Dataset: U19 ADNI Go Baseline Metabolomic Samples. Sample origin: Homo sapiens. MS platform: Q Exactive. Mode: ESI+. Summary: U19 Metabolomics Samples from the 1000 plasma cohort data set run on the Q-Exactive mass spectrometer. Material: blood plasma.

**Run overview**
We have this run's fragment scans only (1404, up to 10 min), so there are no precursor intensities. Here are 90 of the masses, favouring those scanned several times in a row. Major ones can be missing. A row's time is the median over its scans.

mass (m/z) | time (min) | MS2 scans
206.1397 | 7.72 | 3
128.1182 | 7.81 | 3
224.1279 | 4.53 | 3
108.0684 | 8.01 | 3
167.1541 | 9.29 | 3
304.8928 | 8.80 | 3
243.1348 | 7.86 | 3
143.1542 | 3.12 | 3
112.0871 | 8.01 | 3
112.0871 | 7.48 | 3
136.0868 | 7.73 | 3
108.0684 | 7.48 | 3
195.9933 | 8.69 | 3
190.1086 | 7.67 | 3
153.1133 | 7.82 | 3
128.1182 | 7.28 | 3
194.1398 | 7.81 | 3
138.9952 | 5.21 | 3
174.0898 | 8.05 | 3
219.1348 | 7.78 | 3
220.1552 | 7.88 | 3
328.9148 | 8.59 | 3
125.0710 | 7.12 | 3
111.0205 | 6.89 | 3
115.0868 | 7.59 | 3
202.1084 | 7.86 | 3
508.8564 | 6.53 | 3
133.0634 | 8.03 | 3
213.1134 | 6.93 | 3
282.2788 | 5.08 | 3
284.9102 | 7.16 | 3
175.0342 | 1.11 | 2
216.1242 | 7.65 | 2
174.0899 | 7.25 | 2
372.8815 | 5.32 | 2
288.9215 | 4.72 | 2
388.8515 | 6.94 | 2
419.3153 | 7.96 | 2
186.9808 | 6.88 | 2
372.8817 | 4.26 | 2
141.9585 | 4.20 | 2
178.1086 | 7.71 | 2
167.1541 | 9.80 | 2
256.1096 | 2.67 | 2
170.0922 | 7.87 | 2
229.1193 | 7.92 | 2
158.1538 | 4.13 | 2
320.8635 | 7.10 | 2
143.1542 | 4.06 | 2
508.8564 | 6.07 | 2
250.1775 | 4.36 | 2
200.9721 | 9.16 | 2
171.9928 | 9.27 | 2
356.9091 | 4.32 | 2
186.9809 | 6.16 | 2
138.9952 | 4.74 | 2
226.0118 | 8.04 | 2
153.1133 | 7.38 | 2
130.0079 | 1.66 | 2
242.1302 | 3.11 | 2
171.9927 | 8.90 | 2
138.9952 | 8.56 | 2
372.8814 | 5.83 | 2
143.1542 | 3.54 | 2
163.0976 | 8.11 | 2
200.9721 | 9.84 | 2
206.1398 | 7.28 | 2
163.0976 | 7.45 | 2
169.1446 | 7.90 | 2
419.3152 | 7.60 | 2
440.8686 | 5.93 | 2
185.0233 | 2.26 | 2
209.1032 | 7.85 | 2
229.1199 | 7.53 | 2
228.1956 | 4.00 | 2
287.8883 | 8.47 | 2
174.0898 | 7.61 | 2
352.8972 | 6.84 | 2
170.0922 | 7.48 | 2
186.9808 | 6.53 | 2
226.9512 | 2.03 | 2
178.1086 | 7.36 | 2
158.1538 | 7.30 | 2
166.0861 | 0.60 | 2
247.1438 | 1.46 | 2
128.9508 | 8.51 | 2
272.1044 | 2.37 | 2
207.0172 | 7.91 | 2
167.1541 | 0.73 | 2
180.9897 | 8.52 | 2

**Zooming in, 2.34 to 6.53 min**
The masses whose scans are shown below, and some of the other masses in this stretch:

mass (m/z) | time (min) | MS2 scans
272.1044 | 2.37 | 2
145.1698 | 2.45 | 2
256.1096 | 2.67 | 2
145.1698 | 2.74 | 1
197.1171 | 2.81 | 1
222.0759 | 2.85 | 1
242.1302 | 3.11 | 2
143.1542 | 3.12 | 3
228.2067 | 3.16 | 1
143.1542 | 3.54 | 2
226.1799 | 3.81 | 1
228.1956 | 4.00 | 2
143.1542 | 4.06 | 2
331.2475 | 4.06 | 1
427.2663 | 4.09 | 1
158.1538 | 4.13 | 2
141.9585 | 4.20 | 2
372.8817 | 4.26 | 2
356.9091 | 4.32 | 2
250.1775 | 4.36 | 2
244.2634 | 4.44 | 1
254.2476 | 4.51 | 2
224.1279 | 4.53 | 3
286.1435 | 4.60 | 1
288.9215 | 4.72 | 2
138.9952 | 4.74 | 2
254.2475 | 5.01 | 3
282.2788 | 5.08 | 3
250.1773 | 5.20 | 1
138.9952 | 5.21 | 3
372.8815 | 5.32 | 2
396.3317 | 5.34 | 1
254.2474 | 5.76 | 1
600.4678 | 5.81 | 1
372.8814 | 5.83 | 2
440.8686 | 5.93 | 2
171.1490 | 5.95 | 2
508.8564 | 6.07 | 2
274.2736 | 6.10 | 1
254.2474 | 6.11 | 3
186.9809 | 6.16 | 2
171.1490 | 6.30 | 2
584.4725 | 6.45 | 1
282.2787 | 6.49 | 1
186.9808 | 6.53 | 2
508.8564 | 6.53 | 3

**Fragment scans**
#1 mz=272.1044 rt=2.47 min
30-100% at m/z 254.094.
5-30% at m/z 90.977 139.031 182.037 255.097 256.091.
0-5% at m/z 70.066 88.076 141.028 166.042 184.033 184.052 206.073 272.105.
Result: C13H19ClNO3+; most likely C13H18ClNO3 as [M+H]+. No structure assigned.
Fragment ions: m/z 272.105 C13H19ClNO3+ precursor; m/z 254.094 C13H17ClNO2+ (H2O lost); m/z 182.037 C9H9ClNO+ (C4H10O2 lost); m/z 139.031 C8H8Cl+
Candidates for C13H18ClNO3 [M+H]+, with the chance of each: CC(NC(C)(CO)CO)C(=O)c1cccc(Cl)c1 (in silico) 0.12; CC1NC(C)(CO)COC1(O)c1cccc(Cl)c1 (in silico) 0.04; 2-(3-chlorophenyl)-4-hydroxy-3,5,5-trimethylmorpholin-2-ol, CC1N(O)C(C)(C)COC1(O)c1cccc(Cl)c1 0.03; not listed 0.81

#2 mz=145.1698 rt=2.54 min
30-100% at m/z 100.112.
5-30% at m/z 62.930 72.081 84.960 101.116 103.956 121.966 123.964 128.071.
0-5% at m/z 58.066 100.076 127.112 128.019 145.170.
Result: C8H21N2+; most likely C8H20N2 as [M+H]+. No structure assigned.
Fragment ions: m/z 145.170 C8H21N2+ precursor; m/z 100.112 C6H14N+ (C2H7N lost); m/z 72.081 C4H10N+ (C4H11N lost); m/z 58.066 C3H8N+ (C5H13N lost)
Candidates for C8H20N2 [M+H]+, with the chance of each: N,N'-diethylbutane-1,4-diamine, CCNCCCCNCC 0.27; not listed 0.73

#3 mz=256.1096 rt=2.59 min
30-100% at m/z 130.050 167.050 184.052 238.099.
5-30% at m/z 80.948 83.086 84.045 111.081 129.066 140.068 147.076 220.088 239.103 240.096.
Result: Composition C13H19ClNO2+; not identified further. Another ion of the same compound would help confirm this.
Fragment ions: m/z 238.099 C13H17ClNO+ (H2O lost); m/z 220.088 C13H15ClN+ (2 H2O lost); m/z 184.052 C9H11ClNO+ (C4H8O lost); m/z 167.050 C9H10ClN+•; m/z 111.081 C7H11O+; m/z 84.045 C4H6NO+; m/z 83.086 C6H11+

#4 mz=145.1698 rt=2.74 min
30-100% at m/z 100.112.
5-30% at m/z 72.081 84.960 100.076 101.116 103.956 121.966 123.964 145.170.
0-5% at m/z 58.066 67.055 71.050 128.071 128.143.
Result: C8H21N2+; most likely C8H20N2 as [M+H]+. No structure assigned.
Fragment ions: m/z 145.170 C8H21N2+ precursor; m/z 100.112 C6H14N+ (C2H7N lost); m/z 72.081 C4H10N+ (C4H11N lost)
Candidates for C8H20N2 [M+H]+, with the chance of each: N,N'-diethylbutane-1,4-diamine, CCNCCCCNCC 0.27; not listed 0.73

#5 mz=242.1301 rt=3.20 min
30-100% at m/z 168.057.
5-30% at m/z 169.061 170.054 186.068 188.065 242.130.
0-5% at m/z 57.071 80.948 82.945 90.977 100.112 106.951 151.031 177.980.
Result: Best structure, with high confidence: threo-Dihydrobupropion, CC(NC(C)(C)C)C(O)c1cccc(Cl)c1 (C13H20ClNO, [M+H]+).
Fragment ions: m/z 242.130 C13H21ClNO+ precursor; m/z 186.068 C9H13ClNO+ (*NC(C)C(O)c1cccc(Cl)c1); m/z 168.057 C9H11ClN+ (C4H10O lost)
Candidates for C13H20ClNO [M+H]+, with the chance of each: threo-Dihydrobupropion, CC(NC(C)(C)C)C(O)c1cccc(Cl)c1 0.94; not listed 0.06

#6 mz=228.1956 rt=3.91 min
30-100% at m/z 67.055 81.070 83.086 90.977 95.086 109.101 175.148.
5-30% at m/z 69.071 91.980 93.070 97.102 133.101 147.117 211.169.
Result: Composition C13H26NO2+; not identified further.
Fragment ions: m/z 211.169 C13H23O2+ (NH3 lost); m/z 175.148 C13H19+ (2 H2O + NH3 lost); m/z 147.117 C11H15+; m/z 133.101 C10H13+; m/z 109.101 C8H13+; m/z 97.102 C7H13+; m/z 95.086 C7H11+; m/z 93.070 C7H9+; m/z 83.086 C6H11+; m/z 81.070 C6H9+; m/z 69.071 C5H9+; m/z 67.055 C5H7+

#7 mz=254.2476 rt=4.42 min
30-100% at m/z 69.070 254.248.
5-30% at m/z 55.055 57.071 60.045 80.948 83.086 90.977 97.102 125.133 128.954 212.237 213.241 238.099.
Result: Composition C16H32NO+; not identified further.
Fragment ions: m/z 254.248 C16H32NO+ precursor; m/z 212.237 C14H30N+ (C2H2O lost); m/z 125.133 C9H17+; m/z 97.102 C7H13+; m/z 83.086 C6H11+; m/z 69.070 C5H9+; m/z 60.045 C2H6NO+; m/z 57.071 C4H9+; m/z 55.055 C4H7+
Candidates, with the chance of each: N-[(Z)-tetradec-9-enyl]acetamide, CCCCC=CCCCCCCCCNC(C)=O as [M+H]+ 0.12; N-(3-hydroxytetradecan-2-yl)acetamide, CCCCCCCCCCCC(O)C(C)NC(C)=O as [M+H-H2O]+ 0.07; not listed 0.81

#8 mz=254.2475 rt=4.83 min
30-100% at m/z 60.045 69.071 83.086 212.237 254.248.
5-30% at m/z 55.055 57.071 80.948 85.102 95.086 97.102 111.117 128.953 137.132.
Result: Composition C16H32NO+; not identified further.
Fragment ions: m/z 254.248 C16H32NO+ precursor; m/z 212.237 C14H30N+ (C2H2O lost); m/z 137.132 C10H17+; m/z 111.117 C8H15+; m/z 97.102 C7H13+; m/z 95.086 C7H11+; m/z 85.102 C6H13+; m/z 83.086 C6H11+; m/z 69.071 C5H9+; m/z 60.045 C2H6NO+; m/z 57.071 C4H9+; m/z 55.055 C4H7+
Candidates, with the chance of each: N-[(Z)-tetradec-9-enyl]acetamide, CCCCC=CCCCCCCCCNC(C)=O as [M+H]+ 0.12; N-(3-hydroxytetradecan-2-yl)acetamide, CCCCCCCCCCCC(O)C(C)NC(C)=O as [M+H-H2O]+ 0.07; not listed 0.81

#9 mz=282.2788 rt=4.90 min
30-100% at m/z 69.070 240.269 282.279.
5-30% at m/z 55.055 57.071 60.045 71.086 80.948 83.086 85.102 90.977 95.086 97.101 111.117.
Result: Composition C18H36NO+; not identified further.
Fragment ions: m/z 282.279 C18H36NO+ precursor; m/z 240.269 C16H34N+ (C2H2O lost); m/z 111.117 C8H15+; m/z 97.101 C7H13+; m/z 95.086 C7H11+; m/z 85.102 C6H13+; m/z 83.086 C6H11+; m/z 71.086 C5H11+; m/z 69.070 C5H9+; m/z 60.045 C2H6NO+; m/z 57.071 C4H9+; m/z 55.055 C4H7+
Candidates, with the chance of each: N-[(E)-hexadec-2-enyl]acetamide, CCCCCCCCCCCCCC=CCNC(C)=O as [M+H]+ 0.44; N-[(2S,3R)-3-hydroxyhexadecan-2-yl]acetamide, CCCCCCCCCCCCCC(O)C(C)NC(C)=O as [M+H-H2O]+ 0.08; not listed 0.48

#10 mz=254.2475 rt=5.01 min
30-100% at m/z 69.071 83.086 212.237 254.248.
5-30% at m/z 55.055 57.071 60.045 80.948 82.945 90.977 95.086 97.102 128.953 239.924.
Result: Composition C16H32NO+; not identified further.
Fragment ions: m/z 254.248 C16H32NO+ precursor; m/z 212.237 C14H30N+ (C2H2O lost); m/z 97.102 C7H13+; m/z 95.086 C7H11+; m/z 83.086 C6H11+; m/z 69.071 C5H9+; m/z 60.045 C2H6NO+; m/z 57.071 C4H9+; m/z 55.055 C4H7+
Candidates, with the chance of each: N-[(Z)-tetradec-9-enyl]acetamide, CCCCC=CCCCCCCCCNC(C)=O as [M+H]+ 0.12; N-(3-hydroxytetradecan-2-yl)acetamide, CCCCCCCCCCCC(O)C(C)NC(C)=O as [M+H-H2O]+ 0.07; not listed 0.81

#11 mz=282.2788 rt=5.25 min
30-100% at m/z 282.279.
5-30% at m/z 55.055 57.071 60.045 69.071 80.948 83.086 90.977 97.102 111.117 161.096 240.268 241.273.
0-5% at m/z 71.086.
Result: Composition C18H36NO+; not identified further.
Fragment ions: m/z 282.279 C18H36NO+ precursor; m/z 240.268 C16H34N+ (C2H2O lost); m/z 111.117 C8H15+; m/z 97.102 C7H13+; m/z 83.086 C6H11+; m/z 71.086 C5H11+; m/z 69.071 C5H9+; m/z 60.045 C2H6NO+; m/z 57.071 C4H9+; m/z 55.055 C4H7+
Candidates, with the chance of each: N-[(E)-hexadec-2-enyl]acetamide, CCCCCCCCCCCCCC=CCNC(C)=O as [M+H]+ 0.44; N-[(2S,3R)-3-hydroxyhexadecan-2-yl]acetamide, CCCCCCCCCCCCCC(O)C(C)NC(C)=O as [M+H-H2O]+ 0.08; not listed 0.48

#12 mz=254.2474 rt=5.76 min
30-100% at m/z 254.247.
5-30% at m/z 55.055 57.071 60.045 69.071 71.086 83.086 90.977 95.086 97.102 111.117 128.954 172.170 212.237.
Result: Composition C16H32NO+; not identified further.
Fragment ions: m/z 254.247 C16H32NO+ precursor; m/z 212.237 C14H30N+ (C2H2O lost); m/z 172.170 C10H22NO+ (C6H10 lost); m/z 111.117 C8H15+; m/z 97.102 C7H13+; m/z 95.086 C7H11+; m/z 83.086 C6H11+; m/z 71.086 C5H11+; m/z 69.071 C5H9+; m/z 60.045 C2H6NO+; m/z 57.071 C4H9+; m/z 55.055 C4H7+
Candidates, with the chance of each: N-[(Z)-tetradec-9-enyl]acetamide, CCCCC=CCCCCCCCCNC(C)=O as [M+H]+ 0.12; N-(3-hydroxytetradecan-2-yl)acetamide, CCCCCCCCCCCC(O)C(C)NC(C)=O as [M+H-H2O]+ 0.07; not listed 0.81

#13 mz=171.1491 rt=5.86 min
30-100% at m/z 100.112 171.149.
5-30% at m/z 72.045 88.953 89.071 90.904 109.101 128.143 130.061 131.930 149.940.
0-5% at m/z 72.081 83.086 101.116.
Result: C9H19N2O+; most likely C9H18N2O as [M+H]+. No structure assigned.
Fragment ions: m/z 171.149 C9H19N2O+ precursor; m/z 128.143 C8H18N+ (HNCO lost); m/z 109.101 C8H13+ (CH6N2O lost); m/z 100.112 C6H14N+ (C3H5NO lost); m/z 89.071 C3H9N2O+ (C6H10 lost); m/z 83.086 C6H11+ (C3H8N2O lost); m/z 72.045 C3H6NO+ (C6H13N lost)
Candidates for C9H18N2O [M+H]+, with the chance of each: 2-amino-N-cyclohexylpropanamide, CC(N)C(=O)NC1CCCCC1 0.21; not listed 0.79

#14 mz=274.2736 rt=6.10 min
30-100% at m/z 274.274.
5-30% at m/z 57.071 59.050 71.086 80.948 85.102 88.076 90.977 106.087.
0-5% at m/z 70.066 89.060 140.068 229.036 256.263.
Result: Composition C16H36NO2+; not identified further.
Fragment ions: m/z 274.274 C16H36NO2+ precursor; m/z 256.263 C16H34NO+ (H2O lost); m/z 106.087 C4H12NO2+; m/z 88.076 C4H10NO+; m/z 85.102 C6H13+; m/z 71.086 C5H11+; m/z 70.066 C4H8N+; m/z 59.050 C3H7O+; m/z 57.071 C4H9+
Candidates, with the chance of each: Lauryldiethanolamine, CCCCCCCCCCCCN(CCO)CCO as [M+H]+ 0.36; Palmitic acid, CCCCCCCCCCCCCCCC(=O)O as [M+NH4]+ 0.07; not listed 0.57

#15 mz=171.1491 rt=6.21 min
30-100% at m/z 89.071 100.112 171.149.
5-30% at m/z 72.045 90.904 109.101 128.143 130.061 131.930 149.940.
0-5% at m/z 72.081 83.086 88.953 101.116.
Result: C9H19N2O+; most likely C9H18N2O as [M+H]+. No structure assigned.
Fragment ions: m/z 171.149 C9H19N2O+ precursor; m/z 128.143 C8H18N+ (HNCO lost); m/z 109.101 C8H13+ (CH6N2O lost); m/z 100.112 C6H14N+ (C3H5NO lost); m/z 89.071 C3H9N2O+ (C6H10 lost); m/z 72.081 C4H10N+ (C5H9NO lost); m/z 72.045 C3H6NO+ (C6H13N lost)
Candidates for C9H18N2O [M+H]+, with the chance of each: 2-amino-N-cyclohexylpropanamide, CC(N)C(=O)NC1CCCCC1 0.21; not listed 0.79

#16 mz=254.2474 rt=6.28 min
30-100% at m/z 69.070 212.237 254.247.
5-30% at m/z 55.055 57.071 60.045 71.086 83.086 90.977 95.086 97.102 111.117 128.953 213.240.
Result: Composition C16H32NO+; not identified further.
Fragment ions: m/z 254.247 C16H32NO+ precursor; m/z 212.237 C14H30N+ (C2H2O lost); m/z 111.117 C8H15+; m/z 97.102 C7H13+; m/z 95.086 C7H11+; m/z 83.086 C6H11+; m/z 71.086 C5H11+; m/z 69.070 C5H9+; m/z 60.045 C2H6NO+; m/z 57.071 C4H9+; m/z 55.055 C4H7+
Candidates, with the chance of each: N-[(Z)-tetradec-9-enyl]acetamide, CCCCC=CCCCCCCCCNC(C)=O as [M+H]+ 0.12; N-(3-hydroxytetradecan-2-yl)acetamide, CCCCCCCCCCCC(O)C(C)NC(C)=O as [M+H-H2O]+ 0.07; not listed 0.81

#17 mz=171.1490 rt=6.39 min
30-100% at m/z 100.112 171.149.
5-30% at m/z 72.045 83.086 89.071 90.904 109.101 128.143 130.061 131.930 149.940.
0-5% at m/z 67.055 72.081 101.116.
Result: C9H19N2O+; most likely C9H18N2O as [M+H]+. No structure assigned.
Fragment ions: m/z 171.149 C9H19N2O+ precursor; m/z 128.143 C8H18N+ (HNCO lost); m/z 109.101 C8H13+ (CH6N2O lost); m/z 100.112 C6H14N+ (C3H5NO lost); m/z 89.071 C3H9N2O+ (C6H10 lost); m/z 83.086 C6H11+ (C3H8N2O lost); m/z 72.045 C3H6NO+ (C6H13N lost)
Candidates for C9H18N2O [M+H]+, with the chance of each: 2-amino-N-cyclohexylpropanamide, CC(N)C(=O)NC1CCCCC1 0.21; not listed 0.79

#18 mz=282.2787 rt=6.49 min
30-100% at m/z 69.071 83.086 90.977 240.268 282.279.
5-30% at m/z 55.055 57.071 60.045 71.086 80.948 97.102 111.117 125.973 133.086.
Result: Composition C18H36NO+; not identified further.
Fragment ions: m/z 282.279 C18H36NO+ precursor; m/z 240.268 C16H34N+ (C2H2O lost); m/z 111.117 C8H15+; m/z 97.102 C7H13+; m/z 83.086 C6H11+; m/z 71.086 C5H11+; m/z 69.071 C5H9+; m/z 60.045 C2H6NO+; m/z 57.071 C4H9+; m/z 55.055 C4H7+

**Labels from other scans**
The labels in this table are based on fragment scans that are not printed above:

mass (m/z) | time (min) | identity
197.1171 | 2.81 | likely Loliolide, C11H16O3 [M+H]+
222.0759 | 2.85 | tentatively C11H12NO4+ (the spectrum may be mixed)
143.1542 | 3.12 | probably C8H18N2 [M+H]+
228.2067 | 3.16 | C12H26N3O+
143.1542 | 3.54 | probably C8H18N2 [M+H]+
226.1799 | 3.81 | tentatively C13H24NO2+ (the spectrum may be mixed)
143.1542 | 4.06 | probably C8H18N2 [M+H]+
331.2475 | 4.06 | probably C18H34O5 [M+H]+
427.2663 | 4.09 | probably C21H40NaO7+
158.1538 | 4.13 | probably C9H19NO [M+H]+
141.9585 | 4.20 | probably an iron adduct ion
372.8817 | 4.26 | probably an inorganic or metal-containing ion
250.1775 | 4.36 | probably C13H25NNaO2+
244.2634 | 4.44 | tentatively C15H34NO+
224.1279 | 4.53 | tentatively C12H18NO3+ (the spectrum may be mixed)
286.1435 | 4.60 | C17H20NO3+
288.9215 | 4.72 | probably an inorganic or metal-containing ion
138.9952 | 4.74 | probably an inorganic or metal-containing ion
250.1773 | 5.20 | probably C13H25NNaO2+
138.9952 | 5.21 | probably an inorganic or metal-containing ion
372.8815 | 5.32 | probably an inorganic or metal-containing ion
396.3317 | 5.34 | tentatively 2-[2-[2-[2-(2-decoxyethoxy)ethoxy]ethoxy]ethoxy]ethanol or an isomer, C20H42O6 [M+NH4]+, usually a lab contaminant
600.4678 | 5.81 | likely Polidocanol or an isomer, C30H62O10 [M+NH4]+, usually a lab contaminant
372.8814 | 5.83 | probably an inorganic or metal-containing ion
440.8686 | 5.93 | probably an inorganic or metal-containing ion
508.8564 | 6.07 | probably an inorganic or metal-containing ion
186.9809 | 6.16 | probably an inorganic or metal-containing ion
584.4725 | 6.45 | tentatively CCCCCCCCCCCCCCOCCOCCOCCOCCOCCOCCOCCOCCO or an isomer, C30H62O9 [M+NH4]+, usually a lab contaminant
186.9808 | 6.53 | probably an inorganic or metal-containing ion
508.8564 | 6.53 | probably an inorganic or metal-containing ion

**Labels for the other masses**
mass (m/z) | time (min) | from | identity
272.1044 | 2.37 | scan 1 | probably C13H18ClNO3 [M+H]+
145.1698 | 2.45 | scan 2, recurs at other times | probably C8H20N2 [M+H]+ (perhaps background, or a peak's tail)
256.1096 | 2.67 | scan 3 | probably C13H19ClNO2+
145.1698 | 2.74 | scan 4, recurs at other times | probably C8H20N2 [M+H]+ (perhaps background, or a peak's tail)
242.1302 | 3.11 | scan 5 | threo-Dihydrobupropion, C13H20ClNO [M+H]+
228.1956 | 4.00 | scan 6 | C13H26NO2+
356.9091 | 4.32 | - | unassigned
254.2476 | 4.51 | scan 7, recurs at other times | C16H32NO+ (perhaps background, or a peak's tail)
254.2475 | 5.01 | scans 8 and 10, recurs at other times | C16H32NO+ (perhaps background, or a peak's tail)
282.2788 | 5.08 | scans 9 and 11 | C18H36NO+
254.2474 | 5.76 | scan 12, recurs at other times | C16H32NO+ (perhaps background, or a peak's tail)
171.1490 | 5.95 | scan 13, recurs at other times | probably C9H18N2O [M+H]+ (perhaps background, or a peak's tail)
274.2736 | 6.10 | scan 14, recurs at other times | C16H36NO2+ (perhaps background, or a peak's tail)
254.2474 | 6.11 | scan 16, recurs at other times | C16H32NO+ (perhaps background, or a peak's tail)
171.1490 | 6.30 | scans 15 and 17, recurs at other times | probably C9H18N2O [M+H]+ (perhaps background, or a peak's tail)
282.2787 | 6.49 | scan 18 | C18H36NO+